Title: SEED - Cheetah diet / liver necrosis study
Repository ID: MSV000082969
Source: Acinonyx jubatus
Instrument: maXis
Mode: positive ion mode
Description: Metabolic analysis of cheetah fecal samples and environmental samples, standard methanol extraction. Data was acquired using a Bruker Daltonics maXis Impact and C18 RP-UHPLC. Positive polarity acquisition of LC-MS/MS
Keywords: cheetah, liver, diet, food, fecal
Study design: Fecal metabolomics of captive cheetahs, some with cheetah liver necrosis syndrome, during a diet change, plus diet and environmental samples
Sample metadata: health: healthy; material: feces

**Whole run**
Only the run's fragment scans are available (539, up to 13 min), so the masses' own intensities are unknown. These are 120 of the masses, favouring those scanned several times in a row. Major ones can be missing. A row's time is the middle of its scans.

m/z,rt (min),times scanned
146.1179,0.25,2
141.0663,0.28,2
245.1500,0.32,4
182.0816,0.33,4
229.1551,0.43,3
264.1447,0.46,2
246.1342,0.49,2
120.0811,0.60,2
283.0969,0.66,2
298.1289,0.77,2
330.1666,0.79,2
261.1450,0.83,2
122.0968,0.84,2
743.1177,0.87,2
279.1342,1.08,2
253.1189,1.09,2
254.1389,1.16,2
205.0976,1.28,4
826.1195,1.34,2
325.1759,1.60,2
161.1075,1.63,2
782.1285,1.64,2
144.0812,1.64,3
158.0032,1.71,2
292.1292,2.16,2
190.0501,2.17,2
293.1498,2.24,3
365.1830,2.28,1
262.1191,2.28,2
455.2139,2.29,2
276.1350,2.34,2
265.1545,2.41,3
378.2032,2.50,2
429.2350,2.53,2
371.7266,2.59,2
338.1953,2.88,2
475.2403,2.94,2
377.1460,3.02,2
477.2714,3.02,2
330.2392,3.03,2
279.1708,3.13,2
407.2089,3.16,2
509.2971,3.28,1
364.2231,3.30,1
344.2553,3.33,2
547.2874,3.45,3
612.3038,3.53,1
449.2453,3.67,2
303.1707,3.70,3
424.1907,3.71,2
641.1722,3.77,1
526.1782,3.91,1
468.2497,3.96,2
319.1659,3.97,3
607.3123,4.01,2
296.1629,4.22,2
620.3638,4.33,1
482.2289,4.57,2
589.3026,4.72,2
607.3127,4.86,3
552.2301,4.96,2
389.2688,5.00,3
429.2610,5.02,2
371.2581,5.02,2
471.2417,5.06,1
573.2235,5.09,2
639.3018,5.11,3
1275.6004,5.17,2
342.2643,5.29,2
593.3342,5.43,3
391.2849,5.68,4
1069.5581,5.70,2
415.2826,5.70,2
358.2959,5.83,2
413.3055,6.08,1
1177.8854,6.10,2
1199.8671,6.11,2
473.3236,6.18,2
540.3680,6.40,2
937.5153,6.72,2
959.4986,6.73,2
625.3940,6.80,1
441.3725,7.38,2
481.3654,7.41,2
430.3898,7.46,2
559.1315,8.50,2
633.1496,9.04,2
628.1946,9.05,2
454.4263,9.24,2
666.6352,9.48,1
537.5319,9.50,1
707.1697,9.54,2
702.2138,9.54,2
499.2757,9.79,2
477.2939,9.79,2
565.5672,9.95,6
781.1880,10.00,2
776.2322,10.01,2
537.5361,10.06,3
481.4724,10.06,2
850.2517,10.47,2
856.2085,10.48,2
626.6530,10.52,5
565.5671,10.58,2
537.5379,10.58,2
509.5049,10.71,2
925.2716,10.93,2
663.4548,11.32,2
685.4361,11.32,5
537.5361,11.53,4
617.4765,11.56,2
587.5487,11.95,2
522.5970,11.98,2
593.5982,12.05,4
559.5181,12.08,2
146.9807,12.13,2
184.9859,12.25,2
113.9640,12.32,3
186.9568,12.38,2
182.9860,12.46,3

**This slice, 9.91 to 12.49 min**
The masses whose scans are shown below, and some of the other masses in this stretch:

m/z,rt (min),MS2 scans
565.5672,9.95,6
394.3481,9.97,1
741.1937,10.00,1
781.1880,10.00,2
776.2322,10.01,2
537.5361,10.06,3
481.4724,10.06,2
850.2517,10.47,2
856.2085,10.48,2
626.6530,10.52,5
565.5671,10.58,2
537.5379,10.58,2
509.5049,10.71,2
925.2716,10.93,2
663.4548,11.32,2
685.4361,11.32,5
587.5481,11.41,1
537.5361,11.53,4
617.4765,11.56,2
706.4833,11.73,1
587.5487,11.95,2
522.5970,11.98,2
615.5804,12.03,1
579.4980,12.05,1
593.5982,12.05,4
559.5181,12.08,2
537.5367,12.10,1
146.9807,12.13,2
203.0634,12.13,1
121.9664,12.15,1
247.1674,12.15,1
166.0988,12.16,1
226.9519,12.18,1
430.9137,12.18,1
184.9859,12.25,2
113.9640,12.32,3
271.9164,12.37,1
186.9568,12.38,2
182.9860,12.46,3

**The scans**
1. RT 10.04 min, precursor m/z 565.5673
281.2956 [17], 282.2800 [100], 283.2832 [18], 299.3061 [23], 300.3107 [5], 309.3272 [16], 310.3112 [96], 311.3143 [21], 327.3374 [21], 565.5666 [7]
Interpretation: Likely N-[2-(hexadecanoylamino)ethyl]octadecanamide, CCCCCCCCCCCCCCCCCC(=O)NCCNC(=O)CCCCCCCCCCCCCCC or a close isomer (C36H72N2O2, [M+H]+). Class: Fatty Acyls.

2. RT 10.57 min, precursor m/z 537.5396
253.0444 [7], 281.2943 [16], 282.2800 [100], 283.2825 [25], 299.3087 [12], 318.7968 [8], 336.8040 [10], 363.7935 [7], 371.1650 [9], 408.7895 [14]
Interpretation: Tentatively N-[2-(hexadecanoylamino)ethyl]hexadecanamide, CCCCCCCCCCCCCCCC(=O)NCCNC(=O)CCCCCCCCCCCCCCC or a related isomer (C34H68N2O2, [M+H]+). Class: Fatty Acyls.

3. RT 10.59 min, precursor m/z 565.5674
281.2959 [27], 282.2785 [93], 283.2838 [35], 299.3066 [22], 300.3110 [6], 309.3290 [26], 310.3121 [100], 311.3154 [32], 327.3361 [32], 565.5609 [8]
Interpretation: Ion formula probably C36H73N2O2+. This spectrum alone may not be enough to confirm it.

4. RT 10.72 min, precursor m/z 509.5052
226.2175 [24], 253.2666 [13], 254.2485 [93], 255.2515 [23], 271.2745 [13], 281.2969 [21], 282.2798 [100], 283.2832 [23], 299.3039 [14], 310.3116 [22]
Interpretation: Tentatively N-[2-(tetradecanoylamino)ethyl]hexadecanamide, CCCCCCCCCCCCCCCC(=O)NCCNC(=O)CCCCCCCCCCCCC or a related isomer (C32H64N2O2, [M+H]+). Class: Fatty Acyls.

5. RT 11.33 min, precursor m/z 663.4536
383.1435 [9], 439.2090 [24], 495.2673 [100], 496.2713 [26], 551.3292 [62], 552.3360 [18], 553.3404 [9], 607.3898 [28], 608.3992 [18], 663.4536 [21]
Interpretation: Level 2: Tris(2,4-di-tert-butylphenyl)phosphate | C42H63O4P | [M+H]+ | CC(C)(C)c1ccc(OP(=O)(Oc2ccc(C(C)(C)C)cc2C(C)(C)C)Oc2ccc(C(C)(C)C)cc2C(C)(C)C)c(C(C)(C)C)c1. Belongs to Organic acids and derivatives > Organic phosphoric acids and derivatives.

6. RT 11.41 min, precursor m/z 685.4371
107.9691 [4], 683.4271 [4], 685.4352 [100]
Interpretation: Comes out with scan 5, and the two masses fit one molecule, C42H63O4P, as [M+H]+ there and [M+Na]+ here. The ion is then C42H63NaO4P+.

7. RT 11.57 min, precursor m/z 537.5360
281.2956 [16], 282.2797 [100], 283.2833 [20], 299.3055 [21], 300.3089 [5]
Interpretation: Tentatively N-[2-(hexadecanoylamino)ethyl]hexadecanamide, CCCCCCCCCCCCCCCC(=O)NCCNC(=O)CCCCCCCCCCCCCCC or a related isomer (C34H68N2O2, [M+H]+). Class: Fatty Acyls.

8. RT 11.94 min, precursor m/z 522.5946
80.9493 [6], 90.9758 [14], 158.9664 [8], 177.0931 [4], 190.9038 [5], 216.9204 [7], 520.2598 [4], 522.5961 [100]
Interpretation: Reads as inorganic or metal-containing ion.

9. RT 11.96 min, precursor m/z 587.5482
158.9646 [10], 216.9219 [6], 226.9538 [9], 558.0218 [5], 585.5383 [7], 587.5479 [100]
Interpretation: Reads as inorganic or metal-containing ion.

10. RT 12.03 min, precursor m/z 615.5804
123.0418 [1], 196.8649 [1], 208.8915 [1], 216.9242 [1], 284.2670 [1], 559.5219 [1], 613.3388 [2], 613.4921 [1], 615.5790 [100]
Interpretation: Reads as inorganic or metal-containing ion. A better scan would help confirm this.

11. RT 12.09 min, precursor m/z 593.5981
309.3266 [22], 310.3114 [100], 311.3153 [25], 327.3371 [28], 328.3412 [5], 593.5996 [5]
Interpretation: Likely CCCCCCCCCCCCCCCCCC(=O)NCCNC(=O)CCCCCCCCCCCCCCCCC or a close isomer (C38H76N2O2, [M+H]+). Class: Fatty Acyls.

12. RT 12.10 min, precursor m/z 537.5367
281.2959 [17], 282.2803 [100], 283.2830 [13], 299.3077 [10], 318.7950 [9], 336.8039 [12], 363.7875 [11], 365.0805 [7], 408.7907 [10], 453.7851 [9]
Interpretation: Tentatively N-[2-(hexadecanoylamino)ethyl]hexadecanamide, CCCCCCCCCCCCCCCC(=O)NCCNC(=O)CCCCCCCCCCCCCCC or a related isomer (C34H68N2O2, [M+H]+). Class: Fatty Acyls.

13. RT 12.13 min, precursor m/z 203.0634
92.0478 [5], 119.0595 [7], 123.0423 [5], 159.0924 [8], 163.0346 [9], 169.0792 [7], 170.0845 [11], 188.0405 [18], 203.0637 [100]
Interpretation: Ion formula probably C11H11N2S+.
Candidates, with the chance of each:
1,6-dimethyl-[1,3]thiazolo[3,2-a]benzimidazole, Cc1ccc2c(c1)nc1scc(C)n12 as [M+H]+ 0.15
Cc1ccc2nc3scc(C)n3c2c1 as [M+H]+ (in silico) 0.07
3-methyl-4H-[1,3]thiazino[3,2-a]benzimidazole, CC1=CSc2nc3ccccc3n2C1 as [M+H]+ 0.07
1,4-dimethyl-[1,3]thiazolo[3,2-a]benzimidazol-4-ium, Cc1csc2n1c1ccccc1[n+]2C as [M]+ 0.03
something else 0.68

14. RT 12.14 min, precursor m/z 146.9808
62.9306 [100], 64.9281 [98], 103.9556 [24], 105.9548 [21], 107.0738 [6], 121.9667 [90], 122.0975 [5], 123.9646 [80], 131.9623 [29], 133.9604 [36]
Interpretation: Reads as inorganic or metal-containing ion.

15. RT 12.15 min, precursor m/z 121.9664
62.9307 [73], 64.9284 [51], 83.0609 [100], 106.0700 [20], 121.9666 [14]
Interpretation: Reads as inorganic or metal-containing ion. A better scan would help confirm this.

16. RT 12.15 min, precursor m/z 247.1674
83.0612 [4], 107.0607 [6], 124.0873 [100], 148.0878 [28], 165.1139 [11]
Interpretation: Ion formula probably C12H19N6+.

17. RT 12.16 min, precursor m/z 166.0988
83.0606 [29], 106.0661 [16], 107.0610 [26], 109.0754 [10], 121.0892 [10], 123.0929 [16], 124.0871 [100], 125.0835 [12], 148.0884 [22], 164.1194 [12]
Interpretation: Mass differences fit H2O to 148.0884, HNCO to 123.0929. Small ions: 124.0871 C6H10N3+, 107.0610 C6H7N2+, 106.0661 C7H8N+, 83.0606 C4H7N2+.

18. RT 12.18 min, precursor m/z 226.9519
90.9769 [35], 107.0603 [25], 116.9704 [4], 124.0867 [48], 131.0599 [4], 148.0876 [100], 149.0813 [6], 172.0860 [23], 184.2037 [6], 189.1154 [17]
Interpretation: Reads as salt cluster ion. A better scan would help confirm this.

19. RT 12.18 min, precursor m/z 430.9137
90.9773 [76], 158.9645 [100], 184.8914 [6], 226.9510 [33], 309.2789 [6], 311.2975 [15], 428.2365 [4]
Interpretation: Reads as salt cluster ion.

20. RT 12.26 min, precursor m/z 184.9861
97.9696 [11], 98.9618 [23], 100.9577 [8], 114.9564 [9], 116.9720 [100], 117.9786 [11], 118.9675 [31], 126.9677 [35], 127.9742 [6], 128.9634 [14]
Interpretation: Reads as inorganic or metal-containing ion.

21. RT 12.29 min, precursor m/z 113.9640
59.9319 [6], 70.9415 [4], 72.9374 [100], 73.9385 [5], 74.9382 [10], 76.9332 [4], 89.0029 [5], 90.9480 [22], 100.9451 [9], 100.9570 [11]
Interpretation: Reads as inorganic or metal-containing ion.

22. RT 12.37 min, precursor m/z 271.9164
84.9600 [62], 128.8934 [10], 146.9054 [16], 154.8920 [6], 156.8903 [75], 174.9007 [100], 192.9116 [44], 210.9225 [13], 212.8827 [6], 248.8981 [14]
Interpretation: Reads as inorganic or metal-containing ion.

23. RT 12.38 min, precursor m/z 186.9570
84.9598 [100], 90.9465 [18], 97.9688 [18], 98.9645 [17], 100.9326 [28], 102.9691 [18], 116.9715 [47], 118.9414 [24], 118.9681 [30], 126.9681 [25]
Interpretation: Reads as inorganic or metal-containing ion.

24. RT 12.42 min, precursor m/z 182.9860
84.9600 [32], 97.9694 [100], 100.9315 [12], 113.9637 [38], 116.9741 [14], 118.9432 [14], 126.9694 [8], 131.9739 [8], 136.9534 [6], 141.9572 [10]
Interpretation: Reads as inorganic or metal-containing ion.

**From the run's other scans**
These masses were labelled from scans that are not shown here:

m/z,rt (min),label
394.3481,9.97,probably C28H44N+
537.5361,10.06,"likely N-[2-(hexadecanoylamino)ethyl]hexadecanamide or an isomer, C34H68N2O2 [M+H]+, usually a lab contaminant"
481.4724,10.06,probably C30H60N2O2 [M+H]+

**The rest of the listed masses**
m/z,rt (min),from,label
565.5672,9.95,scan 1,"likely N-[2-(hexadecanoylamino)ethyl]octadecanamide or an isomer, C36H72N2O2 [M+H]+, usually a lab contaminant"
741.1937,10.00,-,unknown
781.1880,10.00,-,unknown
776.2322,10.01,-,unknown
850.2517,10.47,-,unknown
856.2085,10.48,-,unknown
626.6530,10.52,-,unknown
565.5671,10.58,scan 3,tentatively C36H73N2O2+
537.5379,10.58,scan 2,"tentatively N-[2-(hexadecanoylamino)ethyl]hexadecanamide or an isomer, C34H68N2O2 [M+H]+, usually a lab contaminant"
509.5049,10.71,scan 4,"tentatively N-[2-(tetradecanoylamino)ethyl]hexadecanamide or an isomer, C32H64N2O2 [M+H]+, usually a lab contaminant"
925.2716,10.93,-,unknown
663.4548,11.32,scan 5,"putatively Tris(2,4-di-tert-butylphenyl)phosphate, C42H63O4P [M+H]+, usually a lab contaminant"
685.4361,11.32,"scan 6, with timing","probably [M+Na]+ of the molecule that gives 663.4548 (putatively Tris(2,4-di-tert-butylphenyl)phosphate), usually a lab contaminant"
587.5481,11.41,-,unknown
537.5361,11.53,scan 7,"tentatively N-[2-(hexadecanoylamino)ethyl]hexadecanamide or an isomer, C34H68N2O2 [M+H]+, usually a lab contaminant"
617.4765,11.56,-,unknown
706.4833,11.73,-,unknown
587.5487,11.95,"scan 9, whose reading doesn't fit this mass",unknown
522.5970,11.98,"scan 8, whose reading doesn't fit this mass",unknown
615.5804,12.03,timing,"probably [M+Na]+ of the molecule that gives 593.5982 (C38H76N2O2), usually a lab contaminant"
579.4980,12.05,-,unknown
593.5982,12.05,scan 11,"likely CCCCCCCCCCCCCCCCCC(=O)NCCNC(=O)CCCCCCCCCCCCCCCCC or an isomer, C38H76N2O2 [M+H]+, usually a lab contaminant"
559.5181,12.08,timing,"probably [M+Na]+ of the molecule that gives 537.5367 (tentatively N-[2-(hexadecanoylamino)ethyl]hexadecanamide or an isomer), usually a lab contaminant"
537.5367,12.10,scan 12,"tentatively N-[2-(hexadecanoylamino)ethyl]hexadecanamide or an isomer, C34H68N2O2 [M+H]+, usually a lab contaminant"
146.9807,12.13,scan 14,probably an inorganic or metal-containing ion
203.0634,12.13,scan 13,tentatively C11H11N2S+
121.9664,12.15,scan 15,probably an inorganic or metal-containing ion
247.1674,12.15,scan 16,tentatively C12H19N6+
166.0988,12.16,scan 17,unknown
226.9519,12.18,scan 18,probably a salt cluster ion
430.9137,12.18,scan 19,probably a salt cluster ion
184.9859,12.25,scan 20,probably an inorganic or metal-containing ion
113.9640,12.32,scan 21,probably an inorganic or metal-containing ion
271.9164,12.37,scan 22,probably an inorganic or metal-containing ion
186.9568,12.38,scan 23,probably an inorganic or metal-containing ion
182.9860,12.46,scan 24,probably an inorganic or metal-containing ion

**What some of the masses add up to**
- At 11.32 min, 2 masses probably come from one molecule, putatively Tris(2,4-di-tert-butylphenyl)phosphate (C42H63O4P), usually a lab contaminant: 663.4548 [M+H]+ and 685.4361 [M+Na]+.
- At 12.05 min, 2 masses probably come from one molecule, likely CCCCCCCCCCCCCCCCCC(=O)NCCNC(=O)CCCCCCCCCCCCCCCCC or an isomer (C38H76N2O2), usually a lab contaminant: 593.5982 [M+H]+ and 615.5804 [M+Na]+.
- At 12.10 min, 2 masses probably come from one molecule, tentatively N-[2-(hexadecanoylamino)ethyl]hexadecanamide or an isomer (C34H68N2O2), usually a lab contaminant: 537.5367 [M+H]+ and 559.5181 [M+Na]+.